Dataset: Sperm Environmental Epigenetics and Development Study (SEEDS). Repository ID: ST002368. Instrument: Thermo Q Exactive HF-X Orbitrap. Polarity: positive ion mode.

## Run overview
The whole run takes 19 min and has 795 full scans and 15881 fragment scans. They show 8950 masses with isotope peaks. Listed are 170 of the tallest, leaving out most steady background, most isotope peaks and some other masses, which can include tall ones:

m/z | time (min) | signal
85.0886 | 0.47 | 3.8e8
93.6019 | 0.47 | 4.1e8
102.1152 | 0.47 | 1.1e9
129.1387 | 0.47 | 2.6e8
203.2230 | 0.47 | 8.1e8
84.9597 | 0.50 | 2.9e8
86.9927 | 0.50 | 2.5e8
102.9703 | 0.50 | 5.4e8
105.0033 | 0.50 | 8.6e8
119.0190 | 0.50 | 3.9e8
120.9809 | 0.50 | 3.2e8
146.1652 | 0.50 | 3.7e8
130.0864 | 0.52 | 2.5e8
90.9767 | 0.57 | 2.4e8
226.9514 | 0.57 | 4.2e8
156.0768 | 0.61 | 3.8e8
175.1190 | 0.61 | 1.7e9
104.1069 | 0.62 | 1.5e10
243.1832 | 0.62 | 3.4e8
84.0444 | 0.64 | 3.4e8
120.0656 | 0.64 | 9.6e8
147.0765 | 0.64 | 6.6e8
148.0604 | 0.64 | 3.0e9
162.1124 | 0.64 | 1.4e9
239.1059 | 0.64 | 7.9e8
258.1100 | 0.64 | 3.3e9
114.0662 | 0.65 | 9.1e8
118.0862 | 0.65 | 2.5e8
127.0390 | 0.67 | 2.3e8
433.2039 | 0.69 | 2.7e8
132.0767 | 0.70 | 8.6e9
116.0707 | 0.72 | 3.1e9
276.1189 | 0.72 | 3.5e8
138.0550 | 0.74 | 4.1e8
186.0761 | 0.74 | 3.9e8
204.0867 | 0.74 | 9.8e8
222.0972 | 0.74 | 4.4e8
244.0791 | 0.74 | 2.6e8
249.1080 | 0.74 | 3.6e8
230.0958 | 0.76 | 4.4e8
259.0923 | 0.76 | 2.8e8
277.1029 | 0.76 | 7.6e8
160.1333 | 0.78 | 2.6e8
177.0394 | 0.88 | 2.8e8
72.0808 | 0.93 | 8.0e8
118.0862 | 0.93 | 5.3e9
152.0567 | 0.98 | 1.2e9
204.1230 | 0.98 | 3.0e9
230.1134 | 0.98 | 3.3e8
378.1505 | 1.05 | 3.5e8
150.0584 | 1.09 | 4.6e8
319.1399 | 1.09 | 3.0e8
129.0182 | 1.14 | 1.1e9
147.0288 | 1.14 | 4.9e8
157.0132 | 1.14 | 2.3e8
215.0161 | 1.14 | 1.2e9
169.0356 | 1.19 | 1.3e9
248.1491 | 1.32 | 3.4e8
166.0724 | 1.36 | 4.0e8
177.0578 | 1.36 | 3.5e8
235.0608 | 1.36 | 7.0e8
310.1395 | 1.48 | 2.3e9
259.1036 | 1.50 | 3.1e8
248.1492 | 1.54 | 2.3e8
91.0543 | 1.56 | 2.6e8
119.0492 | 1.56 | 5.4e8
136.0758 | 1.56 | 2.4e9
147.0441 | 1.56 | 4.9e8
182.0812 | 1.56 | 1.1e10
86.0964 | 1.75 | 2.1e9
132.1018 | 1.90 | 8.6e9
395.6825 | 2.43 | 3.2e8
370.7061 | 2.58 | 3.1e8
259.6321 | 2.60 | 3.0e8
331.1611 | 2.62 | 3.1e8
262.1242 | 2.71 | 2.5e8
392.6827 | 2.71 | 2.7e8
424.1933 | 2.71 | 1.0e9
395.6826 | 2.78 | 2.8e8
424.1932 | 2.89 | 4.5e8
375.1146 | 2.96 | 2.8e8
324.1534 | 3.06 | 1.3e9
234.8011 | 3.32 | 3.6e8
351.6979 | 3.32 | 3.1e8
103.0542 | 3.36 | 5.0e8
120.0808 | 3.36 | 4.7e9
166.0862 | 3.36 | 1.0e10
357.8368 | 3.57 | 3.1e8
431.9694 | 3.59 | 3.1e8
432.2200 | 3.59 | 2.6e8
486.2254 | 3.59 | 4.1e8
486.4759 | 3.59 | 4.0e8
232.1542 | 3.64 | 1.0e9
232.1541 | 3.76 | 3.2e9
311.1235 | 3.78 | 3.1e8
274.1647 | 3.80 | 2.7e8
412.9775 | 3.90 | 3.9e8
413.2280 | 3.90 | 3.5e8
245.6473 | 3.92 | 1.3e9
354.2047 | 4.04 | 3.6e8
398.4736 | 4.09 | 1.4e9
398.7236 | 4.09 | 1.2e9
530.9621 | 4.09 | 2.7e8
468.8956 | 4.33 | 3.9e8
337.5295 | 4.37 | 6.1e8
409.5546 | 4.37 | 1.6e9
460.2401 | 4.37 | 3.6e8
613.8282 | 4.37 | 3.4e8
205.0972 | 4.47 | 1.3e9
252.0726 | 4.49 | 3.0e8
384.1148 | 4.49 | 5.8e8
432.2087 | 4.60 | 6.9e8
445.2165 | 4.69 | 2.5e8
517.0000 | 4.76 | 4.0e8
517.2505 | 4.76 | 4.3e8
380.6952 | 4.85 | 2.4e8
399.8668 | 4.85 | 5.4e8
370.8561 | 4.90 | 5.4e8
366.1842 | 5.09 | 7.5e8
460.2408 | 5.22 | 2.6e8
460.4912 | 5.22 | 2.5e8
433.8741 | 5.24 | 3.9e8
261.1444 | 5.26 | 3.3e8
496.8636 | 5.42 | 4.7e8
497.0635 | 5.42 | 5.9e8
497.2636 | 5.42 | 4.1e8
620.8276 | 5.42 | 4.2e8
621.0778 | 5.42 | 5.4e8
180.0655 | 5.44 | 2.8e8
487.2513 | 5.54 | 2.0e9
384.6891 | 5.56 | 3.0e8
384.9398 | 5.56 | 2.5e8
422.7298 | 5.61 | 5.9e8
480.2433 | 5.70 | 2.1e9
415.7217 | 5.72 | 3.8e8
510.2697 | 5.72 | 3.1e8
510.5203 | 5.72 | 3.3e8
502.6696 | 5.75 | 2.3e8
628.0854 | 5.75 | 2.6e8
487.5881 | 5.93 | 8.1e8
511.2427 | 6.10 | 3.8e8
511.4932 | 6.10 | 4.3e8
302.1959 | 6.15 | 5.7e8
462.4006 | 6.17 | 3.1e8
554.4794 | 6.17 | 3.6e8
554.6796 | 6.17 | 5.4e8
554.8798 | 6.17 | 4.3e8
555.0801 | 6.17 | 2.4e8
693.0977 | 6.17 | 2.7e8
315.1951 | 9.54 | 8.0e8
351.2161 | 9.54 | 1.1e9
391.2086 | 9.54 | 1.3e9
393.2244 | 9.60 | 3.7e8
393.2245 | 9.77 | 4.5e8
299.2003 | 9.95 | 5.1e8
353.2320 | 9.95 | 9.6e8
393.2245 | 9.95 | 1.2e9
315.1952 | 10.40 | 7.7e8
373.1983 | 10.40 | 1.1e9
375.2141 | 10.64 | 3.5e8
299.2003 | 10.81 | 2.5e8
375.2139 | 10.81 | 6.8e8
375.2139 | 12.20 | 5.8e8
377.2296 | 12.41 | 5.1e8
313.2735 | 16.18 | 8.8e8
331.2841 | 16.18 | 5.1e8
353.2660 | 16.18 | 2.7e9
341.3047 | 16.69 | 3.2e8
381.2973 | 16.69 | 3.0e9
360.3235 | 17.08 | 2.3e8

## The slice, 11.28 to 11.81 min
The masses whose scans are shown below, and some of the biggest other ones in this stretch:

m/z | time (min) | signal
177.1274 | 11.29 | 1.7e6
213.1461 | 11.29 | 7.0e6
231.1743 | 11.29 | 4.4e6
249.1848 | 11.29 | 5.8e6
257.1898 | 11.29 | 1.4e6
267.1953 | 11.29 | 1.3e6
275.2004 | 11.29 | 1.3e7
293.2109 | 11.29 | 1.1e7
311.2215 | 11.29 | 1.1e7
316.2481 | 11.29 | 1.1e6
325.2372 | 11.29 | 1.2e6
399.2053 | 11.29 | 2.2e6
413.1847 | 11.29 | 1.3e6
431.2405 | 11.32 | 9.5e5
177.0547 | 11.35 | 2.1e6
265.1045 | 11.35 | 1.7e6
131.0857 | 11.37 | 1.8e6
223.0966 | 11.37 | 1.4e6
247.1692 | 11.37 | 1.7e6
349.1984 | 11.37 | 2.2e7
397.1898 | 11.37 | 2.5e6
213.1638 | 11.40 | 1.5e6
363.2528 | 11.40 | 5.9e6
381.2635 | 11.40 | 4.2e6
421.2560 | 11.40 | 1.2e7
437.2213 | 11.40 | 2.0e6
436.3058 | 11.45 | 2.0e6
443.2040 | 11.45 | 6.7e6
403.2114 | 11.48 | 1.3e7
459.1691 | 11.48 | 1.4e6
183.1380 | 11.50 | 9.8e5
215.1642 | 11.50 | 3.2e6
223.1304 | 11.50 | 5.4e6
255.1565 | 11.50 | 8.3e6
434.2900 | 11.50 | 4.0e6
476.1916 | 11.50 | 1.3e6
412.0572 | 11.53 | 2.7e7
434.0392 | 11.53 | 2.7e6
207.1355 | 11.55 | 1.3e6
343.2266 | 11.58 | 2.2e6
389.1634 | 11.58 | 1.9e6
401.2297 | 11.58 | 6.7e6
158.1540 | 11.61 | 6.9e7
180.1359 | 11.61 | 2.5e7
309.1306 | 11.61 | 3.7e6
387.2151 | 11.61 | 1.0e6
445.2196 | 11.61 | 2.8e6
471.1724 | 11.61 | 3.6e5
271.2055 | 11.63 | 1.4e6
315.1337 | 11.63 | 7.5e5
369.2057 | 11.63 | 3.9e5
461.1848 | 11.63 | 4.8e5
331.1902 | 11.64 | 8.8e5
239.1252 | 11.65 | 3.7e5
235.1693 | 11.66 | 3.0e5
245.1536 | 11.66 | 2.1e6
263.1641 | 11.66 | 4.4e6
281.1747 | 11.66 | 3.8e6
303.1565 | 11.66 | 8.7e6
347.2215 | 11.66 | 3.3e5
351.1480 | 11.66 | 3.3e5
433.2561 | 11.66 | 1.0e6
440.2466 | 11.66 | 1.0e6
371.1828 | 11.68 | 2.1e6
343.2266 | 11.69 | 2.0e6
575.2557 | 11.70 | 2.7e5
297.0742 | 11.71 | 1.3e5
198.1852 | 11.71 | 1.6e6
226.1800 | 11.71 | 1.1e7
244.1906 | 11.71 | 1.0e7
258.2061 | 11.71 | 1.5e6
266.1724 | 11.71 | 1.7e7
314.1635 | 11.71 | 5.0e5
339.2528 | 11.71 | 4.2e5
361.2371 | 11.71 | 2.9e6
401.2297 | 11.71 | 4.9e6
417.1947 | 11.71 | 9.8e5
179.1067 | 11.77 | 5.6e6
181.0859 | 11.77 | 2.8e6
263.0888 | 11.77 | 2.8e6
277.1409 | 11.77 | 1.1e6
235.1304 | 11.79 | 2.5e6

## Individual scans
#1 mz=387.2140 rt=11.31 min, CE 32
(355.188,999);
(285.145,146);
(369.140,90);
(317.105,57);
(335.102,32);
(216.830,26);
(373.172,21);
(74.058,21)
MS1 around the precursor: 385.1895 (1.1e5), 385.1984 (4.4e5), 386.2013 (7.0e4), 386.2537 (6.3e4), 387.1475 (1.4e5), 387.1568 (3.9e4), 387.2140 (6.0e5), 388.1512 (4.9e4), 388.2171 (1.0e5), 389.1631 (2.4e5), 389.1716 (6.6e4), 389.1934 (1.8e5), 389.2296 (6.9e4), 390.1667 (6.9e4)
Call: Neutral losses: CH4O to 355.188. Formula: undetermined. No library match.

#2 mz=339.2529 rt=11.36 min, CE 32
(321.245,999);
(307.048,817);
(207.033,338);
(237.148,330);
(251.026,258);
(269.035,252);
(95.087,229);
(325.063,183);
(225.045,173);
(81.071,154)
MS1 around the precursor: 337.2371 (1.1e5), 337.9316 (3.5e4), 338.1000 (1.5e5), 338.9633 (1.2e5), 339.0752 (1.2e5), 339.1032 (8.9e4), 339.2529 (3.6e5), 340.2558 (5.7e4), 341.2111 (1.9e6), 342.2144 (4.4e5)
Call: The ion is C20H35O4+. This scan alone may not settle the call.

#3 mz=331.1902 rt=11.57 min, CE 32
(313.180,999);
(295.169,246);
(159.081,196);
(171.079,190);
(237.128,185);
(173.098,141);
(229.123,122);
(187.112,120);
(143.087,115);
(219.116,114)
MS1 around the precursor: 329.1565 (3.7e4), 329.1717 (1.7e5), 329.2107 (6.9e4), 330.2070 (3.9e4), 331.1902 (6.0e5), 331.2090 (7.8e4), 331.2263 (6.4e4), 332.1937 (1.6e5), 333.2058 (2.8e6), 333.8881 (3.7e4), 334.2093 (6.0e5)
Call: The ion is C20H27O4+. (p = 1.00).
Peak assignments:
  159.081: C11H11O+
  187.112: C13H15O+
  219.116: C17H15+
  229.123: C15H17O2+
  237.128: C17H17O+
  295.169: C20H23O2+ (2 H2O lost)
  313.180: C20H25O3+ (H2O lost)

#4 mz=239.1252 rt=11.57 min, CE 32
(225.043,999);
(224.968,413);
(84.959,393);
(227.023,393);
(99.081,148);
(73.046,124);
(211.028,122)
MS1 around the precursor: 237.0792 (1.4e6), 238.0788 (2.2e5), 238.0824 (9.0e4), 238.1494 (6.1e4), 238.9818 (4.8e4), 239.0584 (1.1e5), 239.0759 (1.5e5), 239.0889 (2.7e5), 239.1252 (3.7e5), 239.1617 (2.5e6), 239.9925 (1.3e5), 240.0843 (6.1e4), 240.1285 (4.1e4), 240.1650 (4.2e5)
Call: Likely siloxane background ion. (p = 0.95) The spectrum may be mixed.

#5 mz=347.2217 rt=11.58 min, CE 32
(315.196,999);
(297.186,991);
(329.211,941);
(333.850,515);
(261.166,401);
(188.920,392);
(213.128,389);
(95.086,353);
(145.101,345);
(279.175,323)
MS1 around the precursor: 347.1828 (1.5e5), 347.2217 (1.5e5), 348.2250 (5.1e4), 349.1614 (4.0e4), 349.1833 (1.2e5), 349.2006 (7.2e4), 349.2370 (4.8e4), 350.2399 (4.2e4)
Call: The ion is C21H31O4+. (p = 1.00).
Peak assignments:
  95.086: C7H11+
  145.101: C11H13+
  213.128: C15H17O+
  279.175: C20H23O+
  297.186: C20H25O2+
  315.196: C20H27O3+ (CH4O lost)
  329.211: C21H29O3+ (H2O lost)

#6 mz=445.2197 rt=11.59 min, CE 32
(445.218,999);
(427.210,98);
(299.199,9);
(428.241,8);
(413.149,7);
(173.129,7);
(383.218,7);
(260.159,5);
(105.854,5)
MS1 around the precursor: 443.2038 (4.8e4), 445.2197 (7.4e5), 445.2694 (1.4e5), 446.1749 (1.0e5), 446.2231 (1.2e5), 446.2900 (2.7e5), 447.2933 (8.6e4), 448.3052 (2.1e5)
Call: Tentative composition C23H34NaO7+. This ion alone may not settle the call. (p = 0.62).
Peak assignments:
  299.199: C18H28NaO2+
  383.218: C22H32NaO4+ (CH2O3 lost)
  427.210: C23H32NaO6+ (H2O lost)
  445.218: C23H34NaO7+ precursor

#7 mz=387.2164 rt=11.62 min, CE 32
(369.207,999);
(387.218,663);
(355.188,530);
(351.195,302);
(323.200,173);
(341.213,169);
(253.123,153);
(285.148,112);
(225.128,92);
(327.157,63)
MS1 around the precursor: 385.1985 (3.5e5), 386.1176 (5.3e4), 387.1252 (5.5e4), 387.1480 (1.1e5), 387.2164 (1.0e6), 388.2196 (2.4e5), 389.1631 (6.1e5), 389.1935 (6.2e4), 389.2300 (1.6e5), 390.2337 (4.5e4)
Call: The ion is C23H31O5+. (p = 0.90).
Peak assignments:
  225.128: C16H17O+
  253.123: C17H17O2+
  285.148: C18H21O3+
  323.200: C22H27O2+ (CH2O2 + H2O lost)
  351.195: C23H27O3+ (2 H2O lost)
  369.207: C23H29O4+ (H2O lost)
  387.218: C23H31O5+ precursor

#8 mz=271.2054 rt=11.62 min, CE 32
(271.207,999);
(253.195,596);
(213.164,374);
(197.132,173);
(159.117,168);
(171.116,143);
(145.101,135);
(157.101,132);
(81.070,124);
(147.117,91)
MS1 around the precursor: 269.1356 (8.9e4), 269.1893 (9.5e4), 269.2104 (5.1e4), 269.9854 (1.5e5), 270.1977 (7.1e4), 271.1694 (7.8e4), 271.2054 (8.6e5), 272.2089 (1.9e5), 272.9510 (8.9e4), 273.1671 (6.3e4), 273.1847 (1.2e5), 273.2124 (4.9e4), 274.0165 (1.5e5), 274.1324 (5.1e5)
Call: The ion is C19H27O+. (p = 1.00). Class: Steroids and steroid derivatives.
Peak assignments:
  81.070: C6H9+
  145.101: C11H13+
  147.117: C11H15+
  157.101: C12H13+
  159.117: C12H15+
  171.116: C13H15+
  197.132: C15H17+ (C4H10O lost)
  213.164: C16H21+ (C3H6O lost)
  253.195: C19H25+ (H2O lost)
  271.207: C19H27O+ precursor

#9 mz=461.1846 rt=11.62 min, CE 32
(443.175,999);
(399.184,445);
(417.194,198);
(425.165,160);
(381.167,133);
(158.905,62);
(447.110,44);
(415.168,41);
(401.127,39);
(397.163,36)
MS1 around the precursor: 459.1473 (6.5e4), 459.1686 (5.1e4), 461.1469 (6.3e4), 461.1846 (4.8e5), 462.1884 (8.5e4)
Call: Neutral losses: H2O to 443.175, 2 H2O to 425.165. Formula: undetermined. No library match.

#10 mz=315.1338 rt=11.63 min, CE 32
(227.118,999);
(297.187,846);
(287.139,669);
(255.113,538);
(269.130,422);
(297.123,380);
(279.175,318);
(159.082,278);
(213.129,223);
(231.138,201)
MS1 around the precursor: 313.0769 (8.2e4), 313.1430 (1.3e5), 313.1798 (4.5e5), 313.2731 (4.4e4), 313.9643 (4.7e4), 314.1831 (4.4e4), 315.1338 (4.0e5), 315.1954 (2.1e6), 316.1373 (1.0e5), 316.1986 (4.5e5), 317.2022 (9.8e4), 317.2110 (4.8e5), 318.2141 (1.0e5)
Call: Tentative composition C17H19N2O4+. This scan alone may not settle the call. (p = 0.81) The spectrum may be mixed.
Peak assignments:
  227.118: C14H15N2O+ (C3H4O3 lost)
  231.138: C15H19O2+ (C2N2O2 lost)
  255.113: C15H15N2O2+ (C2H4O2 lost)
  287.139: C16H19N2O3+ (CO lost)
  297.123: C17H17N2O3+ (H2O lost)

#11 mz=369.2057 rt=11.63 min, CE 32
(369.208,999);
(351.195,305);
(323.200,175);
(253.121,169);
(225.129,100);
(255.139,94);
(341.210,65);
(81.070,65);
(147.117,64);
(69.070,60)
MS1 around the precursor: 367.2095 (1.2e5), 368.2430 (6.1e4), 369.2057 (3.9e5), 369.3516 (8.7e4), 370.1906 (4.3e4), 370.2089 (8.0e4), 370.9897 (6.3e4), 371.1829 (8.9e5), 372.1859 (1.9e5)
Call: Elutes with scan 7, whose fragments include this mass, so it may be a piece formed before the scan. Without that clue: Neutral losses: H2O to 351.195, CO to 341.210, CH2O2 to 323.200. By mass alone: 147.117 C11H15+, 81.070 C6H9+, 69.070 C5H9+. Formula: undetermined. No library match.

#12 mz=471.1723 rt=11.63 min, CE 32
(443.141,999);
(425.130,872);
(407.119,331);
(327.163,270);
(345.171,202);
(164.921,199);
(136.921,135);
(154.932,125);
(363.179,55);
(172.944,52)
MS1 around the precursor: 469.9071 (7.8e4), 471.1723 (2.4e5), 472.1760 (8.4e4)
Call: Neutral losses: C2H4 to 443.141, C2H6O to 425.130. Formula: undetermined. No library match.

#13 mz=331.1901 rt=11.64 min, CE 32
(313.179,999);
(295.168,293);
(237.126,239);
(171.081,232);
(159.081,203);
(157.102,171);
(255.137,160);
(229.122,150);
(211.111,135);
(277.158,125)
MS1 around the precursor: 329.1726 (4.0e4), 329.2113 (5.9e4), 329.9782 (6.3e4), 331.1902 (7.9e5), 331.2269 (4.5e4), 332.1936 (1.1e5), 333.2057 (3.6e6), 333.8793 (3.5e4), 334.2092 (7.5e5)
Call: The ion is C20H27O4+. (p = 1.00).
Peak assignments:
  157.102: C12H13+
  159.081: C11H11O+
  171.081: C12H11O+
  229.122: C15H17O2+
  313.179: C20H25O3+ (H2O lost)

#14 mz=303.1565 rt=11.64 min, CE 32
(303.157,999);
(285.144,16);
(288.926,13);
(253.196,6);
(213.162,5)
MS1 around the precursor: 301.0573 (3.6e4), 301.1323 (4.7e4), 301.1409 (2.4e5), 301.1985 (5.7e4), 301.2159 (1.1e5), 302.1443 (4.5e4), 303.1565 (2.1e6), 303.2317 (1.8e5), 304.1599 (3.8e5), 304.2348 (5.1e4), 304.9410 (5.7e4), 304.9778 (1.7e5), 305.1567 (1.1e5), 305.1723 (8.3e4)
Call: Tentative composition C16H24NaO4+. This scan alone may not settle the call.

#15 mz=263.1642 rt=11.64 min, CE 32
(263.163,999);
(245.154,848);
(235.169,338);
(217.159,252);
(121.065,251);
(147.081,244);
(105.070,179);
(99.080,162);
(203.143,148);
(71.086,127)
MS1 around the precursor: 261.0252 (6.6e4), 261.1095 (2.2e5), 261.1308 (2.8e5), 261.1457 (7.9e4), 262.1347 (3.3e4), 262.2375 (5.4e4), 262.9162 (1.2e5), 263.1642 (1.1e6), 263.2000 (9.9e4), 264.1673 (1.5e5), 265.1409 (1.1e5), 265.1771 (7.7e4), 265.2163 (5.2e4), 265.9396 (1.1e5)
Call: The ion is C16H23O3+. (p = 1.00).
Peak assignments:
  71.086: C5H11+
  99.080: C6H11O+
  105.070: C8H9+
  121.065: C8H9O+
  147.081: C10H11O+
  203.143: C14H19O+ (C2H4O2 lost)
  217.159: C15H21O+ (CH2O2 lost)
  235.169: C15H23O2+ (CO lost)
  245.154: C16H21O2+ (H2O lost)
  263.163: C16H23O3+ precursor

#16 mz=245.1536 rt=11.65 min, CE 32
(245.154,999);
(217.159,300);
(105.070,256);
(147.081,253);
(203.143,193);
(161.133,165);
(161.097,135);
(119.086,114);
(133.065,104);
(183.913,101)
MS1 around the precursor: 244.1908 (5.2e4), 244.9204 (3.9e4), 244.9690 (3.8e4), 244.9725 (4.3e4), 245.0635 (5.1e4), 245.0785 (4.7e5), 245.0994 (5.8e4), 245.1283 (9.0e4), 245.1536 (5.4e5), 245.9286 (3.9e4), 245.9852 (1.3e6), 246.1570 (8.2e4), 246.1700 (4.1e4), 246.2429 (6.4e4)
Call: Appears at about the same time as scan 15, which has this ion among its fragments, so it may be a piece broken off in the ion source. Going by this scan only: The ion is C16H21O2+. (p = 0.99).
Peak assignments:
  105.070: C8H9+
  119.086: C9H11+
  133.065: C9H9O+
  147.081: C10H11O+ (C6H10O lost)
  161.097: C11H13O+ (C5H8O lost)
  161.133: C12H17+ (C4H4O2 lost)
  203.143: C14H19O+ (C2H2O lost)
  217.159: C15H21O+ (CO lost)
  245.154: C16H21O2+ precursor

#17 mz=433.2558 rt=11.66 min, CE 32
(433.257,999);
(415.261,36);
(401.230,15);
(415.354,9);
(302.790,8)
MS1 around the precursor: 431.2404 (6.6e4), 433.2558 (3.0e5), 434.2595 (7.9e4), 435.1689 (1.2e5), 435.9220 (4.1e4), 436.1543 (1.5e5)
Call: C23H38NaO6+; most likely C23H38O6 as [M+Na]+. No structure assigned.

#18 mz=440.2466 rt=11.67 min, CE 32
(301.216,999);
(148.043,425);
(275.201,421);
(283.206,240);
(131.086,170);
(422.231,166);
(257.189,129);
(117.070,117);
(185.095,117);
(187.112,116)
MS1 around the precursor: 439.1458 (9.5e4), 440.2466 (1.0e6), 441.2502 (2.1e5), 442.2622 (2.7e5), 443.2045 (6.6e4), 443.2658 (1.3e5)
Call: The ion is C23H38NO5S+. (p = 0.99).
Peak assignments:
  117.070: C9H9+
  131.086: C10H11+
  148.043: C5H10NO2S+
  185.095: C13H13O+
  187.112: C13H15O+
  275.201: C18H27O2+
  283.206: C20H27O+
  301.216: C20H29O2+

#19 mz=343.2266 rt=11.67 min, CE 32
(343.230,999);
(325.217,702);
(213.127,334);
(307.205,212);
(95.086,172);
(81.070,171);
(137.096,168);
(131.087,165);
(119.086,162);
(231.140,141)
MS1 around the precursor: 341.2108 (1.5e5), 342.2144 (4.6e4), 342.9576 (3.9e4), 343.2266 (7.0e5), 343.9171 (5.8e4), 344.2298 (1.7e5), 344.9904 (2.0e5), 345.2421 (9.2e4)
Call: Level 3: related to the [M+H]+ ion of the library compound, CCCCC=CC=CC1=C(C=CCCCCC(=O)O)CCC1=O, with +C2H2 (+26.0157 Da). Ion C22H31O3+, neutral C22H30O3. The formula is firmer than the structure.
Peak assignments:
  81.070: C6H9+
  95.086: C7H11+
  119.086: C9H11+
  213.127: C15H17O+
  307.205: C22H27O+ (2 H2O lost)
  325.217: C22H29O2+ (H2O lost)
  343.230: C22H31O3+ precursor

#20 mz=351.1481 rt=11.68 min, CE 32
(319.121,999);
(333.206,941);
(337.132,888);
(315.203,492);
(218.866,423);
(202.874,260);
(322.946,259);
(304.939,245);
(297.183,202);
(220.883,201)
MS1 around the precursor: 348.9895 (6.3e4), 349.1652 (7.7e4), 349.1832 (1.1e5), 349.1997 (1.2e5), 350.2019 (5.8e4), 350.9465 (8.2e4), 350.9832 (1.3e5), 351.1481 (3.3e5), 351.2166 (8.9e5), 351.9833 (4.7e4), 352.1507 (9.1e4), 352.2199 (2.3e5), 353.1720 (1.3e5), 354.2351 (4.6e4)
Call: Neutral losses: CH4O to 319.121. Formula: undetermined. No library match. The spectrum may be mixed.

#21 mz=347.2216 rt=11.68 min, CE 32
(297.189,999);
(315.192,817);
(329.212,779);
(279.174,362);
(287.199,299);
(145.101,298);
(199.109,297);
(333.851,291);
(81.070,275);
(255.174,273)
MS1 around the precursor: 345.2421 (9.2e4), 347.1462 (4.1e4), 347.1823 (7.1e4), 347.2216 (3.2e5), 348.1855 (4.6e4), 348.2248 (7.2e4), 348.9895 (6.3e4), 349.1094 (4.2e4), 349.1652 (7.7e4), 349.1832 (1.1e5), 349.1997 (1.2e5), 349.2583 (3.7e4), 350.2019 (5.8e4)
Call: The ion is C21H31O4+. (p = 0.99).
Peak assignments:
  81.070: C6H9+
  145.101: C11H13+
  255.174: C18H23O+ (C3H8O3 lost)
  279.174: C20H23O+
  329.212: C21H29O3+ (H2O lost)

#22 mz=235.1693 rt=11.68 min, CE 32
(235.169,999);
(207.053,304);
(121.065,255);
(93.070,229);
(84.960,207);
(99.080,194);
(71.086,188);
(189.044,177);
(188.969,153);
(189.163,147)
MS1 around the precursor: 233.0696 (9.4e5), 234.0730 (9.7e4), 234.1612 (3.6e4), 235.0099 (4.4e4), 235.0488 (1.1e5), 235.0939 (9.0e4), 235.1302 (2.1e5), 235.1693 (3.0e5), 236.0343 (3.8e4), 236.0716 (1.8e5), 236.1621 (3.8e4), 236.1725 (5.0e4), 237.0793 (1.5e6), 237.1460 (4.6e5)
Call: Appears at about the same time as scan 15, whose fragments include this mass, so it may be a piece broken off in the ion source. Going by this scan only: The ion is C15H23O2+. The spectrum may be mixed.

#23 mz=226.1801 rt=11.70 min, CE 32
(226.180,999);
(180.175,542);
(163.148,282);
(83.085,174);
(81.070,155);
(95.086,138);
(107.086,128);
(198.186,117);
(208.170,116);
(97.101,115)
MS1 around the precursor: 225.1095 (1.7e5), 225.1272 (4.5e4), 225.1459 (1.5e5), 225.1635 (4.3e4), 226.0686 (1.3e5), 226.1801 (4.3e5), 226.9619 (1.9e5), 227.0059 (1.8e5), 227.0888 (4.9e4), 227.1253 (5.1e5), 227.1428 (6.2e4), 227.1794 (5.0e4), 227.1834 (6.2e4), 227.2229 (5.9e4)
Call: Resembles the [M+H-H2O]+ spectrum of FA 13:1;O2 (m/z 227.1642); the precursor differs by +HN -O. Ion formula C13H24NO2+. Treat the relationship as a lead only.
Peak assignments:
  81.070: C6H9+
  83.085: C6H11+
  95.086: C7H11+
  97.101: C7H13+
  107.086: C8H11+
  163.148: C12H19+ (CH5NO2 lost)
  180.175: C12H22N+ (CH2O2 lost)
  226.180: C13H24NO2+ precursor

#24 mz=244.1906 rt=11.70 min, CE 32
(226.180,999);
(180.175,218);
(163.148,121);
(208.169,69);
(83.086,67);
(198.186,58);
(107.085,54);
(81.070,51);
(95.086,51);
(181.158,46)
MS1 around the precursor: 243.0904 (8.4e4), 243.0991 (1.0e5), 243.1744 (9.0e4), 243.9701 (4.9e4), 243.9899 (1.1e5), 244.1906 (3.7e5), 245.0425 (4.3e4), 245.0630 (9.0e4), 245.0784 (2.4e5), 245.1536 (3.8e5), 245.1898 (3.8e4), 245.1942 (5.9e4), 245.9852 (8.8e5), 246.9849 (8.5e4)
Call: C13H26NO3+; most likely C13H25NO3 as [M+H]+. No structure assigned. (p = 0.99).
Peak assignments:
  81.070: C6H9+
  83.086: C6H11+
  95.086: C7H11+
  107.085: C8H11+
  163.148: C12H19+
  180.175: C12H22N+ (CH2O2 + H2O lost)
  181.158: C12H21O+ (CH5NO2 lost)
  198.186: C12H24NO+ (CH2O2 lost)
  208.169: C13H22NO+ (2 H2O lost)
  226.180: C13H24NO2+ (H2O lost)
Ranked candidates for C13H25NO3 [M+H]+:
  0.21 13-amino-13-oxotridecanoic acid, NC(=O)CCCCCCCCCCCC(=O)O (in silico)
  0.79 not listed

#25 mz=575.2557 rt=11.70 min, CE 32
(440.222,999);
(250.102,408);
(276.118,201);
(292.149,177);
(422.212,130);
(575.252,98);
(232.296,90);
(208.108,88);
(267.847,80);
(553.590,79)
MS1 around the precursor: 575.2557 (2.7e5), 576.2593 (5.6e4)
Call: [M+H]+ of C33H35FN2O6; probably para-Hydroxyatorvastatin, CC(C)c1c(C(=O)Nc2ccc(O)cc2)c(-c2ccccc2)c(-c2ccc(F)cc2)n1CCC(O)CC(O)CC(=O)O or a near isomer. (p = 0.83).
Peak assignments:
  250.102: C17H13FN+
  276.118: C19H15FN+
  292.149: C20H19FN+
  575.252: C33H36FN2O6+ precursor
Ranked candidates for C33H35FN2O6 [M+H]+:
  0.22 para-Hydroxyatorvastatin, CC(C)c1c(C(=O)Nc2ccc(O)cc2)c(-c2ccccc2)c(-c2ccc(F)cc2)n1CCC(O)CC(O)CC(=O)O
  0.22 ortho-Hydroxyatorvastatin, CC(C)c1c(C(=O)Nc2ccccc2O)c(-c2ccccc2)c(-c2ccc(F)cc2)n1CCC(O)CC(O)CC(=O)O
  0.03 CC(C)c1c(C(=O)Nc2cccc(O)c2)c(-c2ccccc2)c(-c2ccc(F)cc2)n1CCC(O)CC(O)CC(=O)O
  0.53 not listed

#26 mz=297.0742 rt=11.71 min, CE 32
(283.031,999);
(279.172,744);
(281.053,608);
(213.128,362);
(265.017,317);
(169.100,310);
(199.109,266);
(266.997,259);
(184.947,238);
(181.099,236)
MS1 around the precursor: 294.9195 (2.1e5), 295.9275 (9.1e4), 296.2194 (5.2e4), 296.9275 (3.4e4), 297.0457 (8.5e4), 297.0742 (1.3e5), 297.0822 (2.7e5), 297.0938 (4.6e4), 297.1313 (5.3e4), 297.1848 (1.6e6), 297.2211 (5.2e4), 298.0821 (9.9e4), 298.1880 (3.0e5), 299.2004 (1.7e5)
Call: Formula: undetermined. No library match. The spectrum may be mixed.

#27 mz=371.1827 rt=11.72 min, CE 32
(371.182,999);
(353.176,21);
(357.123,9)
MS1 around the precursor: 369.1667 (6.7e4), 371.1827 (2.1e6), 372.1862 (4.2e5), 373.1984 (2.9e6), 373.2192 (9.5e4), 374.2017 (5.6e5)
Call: Tentative composition C20H28NaO5+. This scan alone may not settle the call.

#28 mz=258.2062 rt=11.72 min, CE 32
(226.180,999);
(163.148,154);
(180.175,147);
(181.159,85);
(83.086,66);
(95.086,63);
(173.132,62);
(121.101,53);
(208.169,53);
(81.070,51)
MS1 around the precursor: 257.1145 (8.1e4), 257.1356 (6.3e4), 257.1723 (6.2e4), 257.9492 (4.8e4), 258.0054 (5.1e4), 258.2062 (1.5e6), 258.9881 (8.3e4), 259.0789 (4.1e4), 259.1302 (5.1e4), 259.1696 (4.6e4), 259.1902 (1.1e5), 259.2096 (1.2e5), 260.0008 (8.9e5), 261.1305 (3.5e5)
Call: C14H28NO3+; most likely C14H27NO3 as [M+H]+. No structure assigned. (p = 0.98). Class: Fatty Acyls.
Peak assignments:
  81.070: C6H9+
  83.086: C6H11+
  95.086: C7H11+
  121.101: C9H13+
  163.148: C12H19+
  173.132: C13H17+
  180.175: C12H22N+ (C2H6O3 lost)
  181.159: C12H21O+ (C2H7NO2 lost)
  208.169: C13H22NO+
  226.180: C13H24NO2+ (CH4O lost)
Ranked candidates for C14H27NO3 [M+H]+:
  0.09 COC(=O)CCCCCCCCCCCC(N)=O (in silico)
  0.03 14-amino-14-oxotetradecanoic acid, NC(=O)CCCCCCCCCCCCC(=O)O (in silico)
  0.88 not listed

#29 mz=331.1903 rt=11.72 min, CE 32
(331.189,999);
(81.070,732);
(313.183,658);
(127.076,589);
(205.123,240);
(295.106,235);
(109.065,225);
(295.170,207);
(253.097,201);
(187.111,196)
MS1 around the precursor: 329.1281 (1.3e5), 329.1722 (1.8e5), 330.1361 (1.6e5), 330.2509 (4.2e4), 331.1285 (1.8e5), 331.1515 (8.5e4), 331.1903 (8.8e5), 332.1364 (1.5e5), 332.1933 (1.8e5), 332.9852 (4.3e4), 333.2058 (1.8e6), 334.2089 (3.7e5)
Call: The ion is C20H27O4+. (p = 0.99).
Peak assignments:
  81.070: C6H9+
  109.065: C7H9O+
  127.076: C7H11O2+
  205.123: C13H17O2+
  295.170: C20H23O2+ (2 H2O lost)
  331.189: C20H27O4+ precursor

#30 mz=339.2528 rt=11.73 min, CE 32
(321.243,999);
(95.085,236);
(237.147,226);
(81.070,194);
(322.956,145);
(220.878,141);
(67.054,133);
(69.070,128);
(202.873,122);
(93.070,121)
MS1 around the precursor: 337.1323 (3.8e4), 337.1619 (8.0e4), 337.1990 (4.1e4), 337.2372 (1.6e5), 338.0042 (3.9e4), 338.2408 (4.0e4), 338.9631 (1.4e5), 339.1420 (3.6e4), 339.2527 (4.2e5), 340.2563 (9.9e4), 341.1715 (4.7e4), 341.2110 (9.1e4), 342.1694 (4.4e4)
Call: C20H35O4+; most likely C20H34O4 as [M+H]+. No structure assigned. (p = 0.94).
Peak assignments:
  67.054: C5H7+
  69.070: C5H9+
  81.070: C6H9+
  93.070: C7H9+
  95.085: C7H11+
  321.243: C20H33O3+ (H2O lost)

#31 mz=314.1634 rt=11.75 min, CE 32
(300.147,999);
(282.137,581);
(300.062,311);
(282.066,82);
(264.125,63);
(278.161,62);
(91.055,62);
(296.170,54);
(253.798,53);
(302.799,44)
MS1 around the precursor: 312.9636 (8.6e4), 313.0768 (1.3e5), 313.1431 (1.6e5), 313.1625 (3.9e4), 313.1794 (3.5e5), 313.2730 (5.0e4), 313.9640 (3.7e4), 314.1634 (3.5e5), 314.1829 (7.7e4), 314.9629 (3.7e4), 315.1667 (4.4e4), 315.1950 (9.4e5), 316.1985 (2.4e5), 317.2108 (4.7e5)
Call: Neutral losses: CH4O to 282.137. By mass alone: 91.055 C7H7+. Formula: undetermined. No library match.

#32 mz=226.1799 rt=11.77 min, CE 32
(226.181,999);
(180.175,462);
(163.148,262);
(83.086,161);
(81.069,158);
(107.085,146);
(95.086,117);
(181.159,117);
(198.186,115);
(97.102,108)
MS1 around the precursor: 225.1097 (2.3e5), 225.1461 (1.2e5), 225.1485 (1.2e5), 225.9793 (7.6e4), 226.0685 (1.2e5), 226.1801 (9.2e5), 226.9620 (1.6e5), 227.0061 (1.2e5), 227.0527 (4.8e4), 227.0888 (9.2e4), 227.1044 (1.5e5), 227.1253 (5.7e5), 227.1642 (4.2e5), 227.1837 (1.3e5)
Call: Elutes with scan 24, and together they fit one molecule, C13H25NO3, as [M+H]+ there and [M+H-H2O]+ here. That would make the ion C13H24NO2+.
Peak assignments:
  81.069: C6H9+
  83.086: C6H11+
  95.086: C7H11+
  97.102: C7H13+
  107.085: C8H11+
  163.148: C12H19+ (CH5NO2 lost)
  180.175: C12H22N+ (CH2O2 lost)
  181.159: C12H21O+ (CH3NO lost)
  226.181: C13H24NO2+ precursor

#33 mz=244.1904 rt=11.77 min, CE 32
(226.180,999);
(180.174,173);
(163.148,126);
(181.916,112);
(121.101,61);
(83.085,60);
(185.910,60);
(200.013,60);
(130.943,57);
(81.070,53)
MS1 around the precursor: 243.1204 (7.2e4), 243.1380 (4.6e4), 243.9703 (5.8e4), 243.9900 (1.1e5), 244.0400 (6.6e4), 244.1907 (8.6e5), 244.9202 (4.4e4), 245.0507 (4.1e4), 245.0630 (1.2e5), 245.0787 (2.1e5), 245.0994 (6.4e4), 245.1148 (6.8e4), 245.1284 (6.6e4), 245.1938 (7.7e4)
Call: C13H26NO3+; most likely C13H25NO3 as [M+H]+. No structure assigned. (p = 0.94). Class: Fatty Acyls.
Peak assignments:
  81.070: C6H9+
  83.085: C6H11+
  121.101: C9H13+
  163.148: C12H19+
  180.174: C12H22N+ (CH2O2 + H2O lost)
  226.180: C13H24NO2+ (H2O lost)
Ranked candidates for C13H25NO3 [M+H]+:
  0.21 13-amino-13-oxotridecanoic acid, NC(=O)CCCCCCCCCCCC(=O)O (in silico)
  0.79 not listed

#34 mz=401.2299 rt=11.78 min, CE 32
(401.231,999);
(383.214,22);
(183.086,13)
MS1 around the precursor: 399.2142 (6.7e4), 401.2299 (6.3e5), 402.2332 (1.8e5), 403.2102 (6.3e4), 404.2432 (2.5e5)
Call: Tentative composition C22H34NaO5+. This scan alone may not settle the call.

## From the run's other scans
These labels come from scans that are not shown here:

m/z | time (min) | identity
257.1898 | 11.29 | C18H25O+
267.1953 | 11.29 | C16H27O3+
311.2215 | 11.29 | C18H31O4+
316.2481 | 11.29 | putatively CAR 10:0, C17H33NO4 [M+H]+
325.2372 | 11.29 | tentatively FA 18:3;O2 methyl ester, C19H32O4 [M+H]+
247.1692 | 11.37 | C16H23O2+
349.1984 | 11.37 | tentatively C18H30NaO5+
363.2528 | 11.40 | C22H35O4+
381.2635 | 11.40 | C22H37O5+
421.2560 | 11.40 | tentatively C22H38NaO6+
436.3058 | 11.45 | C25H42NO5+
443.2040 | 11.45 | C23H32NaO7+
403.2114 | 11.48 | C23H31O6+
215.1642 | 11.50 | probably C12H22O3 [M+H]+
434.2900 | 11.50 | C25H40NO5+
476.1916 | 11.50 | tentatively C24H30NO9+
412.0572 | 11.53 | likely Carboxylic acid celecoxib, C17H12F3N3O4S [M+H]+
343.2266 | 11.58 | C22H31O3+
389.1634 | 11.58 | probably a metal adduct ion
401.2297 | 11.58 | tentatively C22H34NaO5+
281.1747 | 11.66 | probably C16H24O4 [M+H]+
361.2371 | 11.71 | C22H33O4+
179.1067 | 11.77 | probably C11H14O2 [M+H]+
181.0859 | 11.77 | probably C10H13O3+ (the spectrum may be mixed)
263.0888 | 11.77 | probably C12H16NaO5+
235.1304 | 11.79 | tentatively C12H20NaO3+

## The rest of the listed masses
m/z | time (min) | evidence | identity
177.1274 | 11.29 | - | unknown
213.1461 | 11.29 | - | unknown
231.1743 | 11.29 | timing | probably [M+H-2H2O]+ of the molecule that gives 267.1953 (C16H26O3)
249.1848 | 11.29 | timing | probably [M+H-H2O]+ of the molecule that gives 267.1953 (C16H26O3)
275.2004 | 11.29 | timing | probably [M+H-2H2O]+ of the molecule that gives 311.2215 (C18H30O4)
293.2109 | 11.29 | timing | probably [M+H-H2O]+ of the molecule that gives 311.2215 (C18H30O4)
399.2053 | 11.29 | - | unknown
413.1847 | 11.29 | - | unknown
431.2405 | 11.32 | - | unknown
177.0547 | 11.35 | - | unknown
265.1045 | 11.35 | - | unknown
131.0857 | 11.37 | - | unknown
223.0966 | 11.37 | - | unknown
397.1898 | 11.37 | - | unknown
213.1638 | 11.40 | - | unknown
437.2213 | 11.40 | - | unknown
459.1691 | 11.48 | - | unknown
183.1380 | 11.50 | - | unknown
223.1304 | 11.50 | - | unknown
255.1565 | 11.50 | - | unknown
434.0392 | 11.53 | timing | probably [M+Na]+ of the molecule that gives 412.0572 (likely Carboxylic acid celecoxib)
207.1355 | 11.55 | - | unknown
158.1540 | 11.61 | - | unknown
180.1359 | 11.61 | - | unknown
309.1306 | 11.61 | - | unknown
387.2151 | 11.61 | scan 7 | C23H31O5+
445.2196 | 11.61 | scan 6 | tentatively C23H34NaO7+
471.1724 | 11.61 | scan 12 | unknown
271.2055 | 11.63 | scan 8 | C19H27O+
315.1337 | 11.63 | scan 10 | tentatively C17H19N2O4+ (the spectrum may be mixed)
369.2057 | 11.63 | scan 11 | unknown
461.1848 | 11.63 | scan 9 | unknown
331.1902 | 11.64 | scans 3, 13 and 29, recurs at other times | C20H27O4+ (perhaps background, or a peak's tail)
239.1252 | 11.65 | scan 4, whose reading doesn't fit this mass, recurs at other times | unknown (perhaps background, or a peak's tail)
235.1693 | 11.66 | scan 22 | probably C15H23O2+ (the spectrum may be mixed)
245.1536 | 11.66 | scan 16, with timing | probably [M+H-2H2O]+ of the molecule that gives 281.1747 (C16H24O4)
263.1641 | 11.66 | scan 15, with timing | probably [M+H-H2O]+ of the molecule that gives 281.1747 (C16H24O4)
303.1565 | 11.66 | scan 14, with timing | probably [M+Na]+ of the molecule that gives 281.1747 (C16H24O4)
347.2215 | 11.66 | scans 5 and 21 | C21H31O4+
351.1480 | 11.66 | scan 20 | unknown
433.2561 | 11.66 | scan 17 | probably C23H38O6 [M+Na]+
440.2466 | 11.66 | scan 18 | C23H38NO5S+
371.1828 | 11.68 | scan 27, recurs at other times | tentatively C20H28NaO5+ (perhaps background, or a peak's tail)
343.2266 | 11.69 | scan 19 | probably C22H30O3 [M+H]+
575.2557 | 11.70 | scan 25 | likely para-Hydroxyatorvastatin or an isomer, C33H35FN2O6 [M+H]+
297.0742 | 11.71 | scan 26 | unknown
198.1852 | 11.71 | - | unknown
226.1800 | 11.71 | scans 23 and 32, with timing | probably [M+H-H2O]+ of the molecule that gives 244.1906 (C13H25NO3)
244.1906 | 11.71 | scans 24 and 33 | probably C13H25NO3 [M+H]+
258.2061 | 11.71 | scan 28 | probably C14H27NO3 [M+H]+
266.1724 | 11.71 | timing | probably [M+Na]+ of the molecule that gives 244.1906 (C13H25NO3)
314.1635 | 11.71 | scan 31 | unknown
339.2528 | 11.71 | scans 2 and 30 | probably C20H34O4 [M+H]+
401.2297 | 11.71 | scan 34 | tentatively C22H34NaO5+
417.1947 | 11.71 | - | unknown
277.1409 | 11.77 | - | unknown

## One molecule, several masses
- At 11.29 min, 3 masses probably come from one molecule, C18H30O4: 311.2215 [M+H]+, 293.2109 [M+H-H2O]+ and 275.2004 [M+H-2H2O]+.
- At 11.29 min, 3 masses probably come from one molecule, C16H26O3: 267.1953 [M+H]+, 249.1848 [M+H-H2O]+ and 231.1743 [M+H-2H2O]+.
- At 11.53 min, 2 masses probably come from one molecule, likely Carboxylic acid celecoxib (C17H12F3N3O4S): 412.0572 [M+H]+ and 434.0392 [M+Na]+.
- At 11.66 min, 4 masses probably come from one molecule, C16H24O4: 281.1747 [M+H]+, 303.1565 [M+Na]+, 263.1641 [M+H-H2O]+ and 245.1536 [M+H-2H2O]+.
- At 11.71 min, 3 masses probably come from one molecule, C13H25NO3: 244.1906 [M+H]+, 266.1724 [M+Na]+ and 226.1800 [M+H-H2O]+.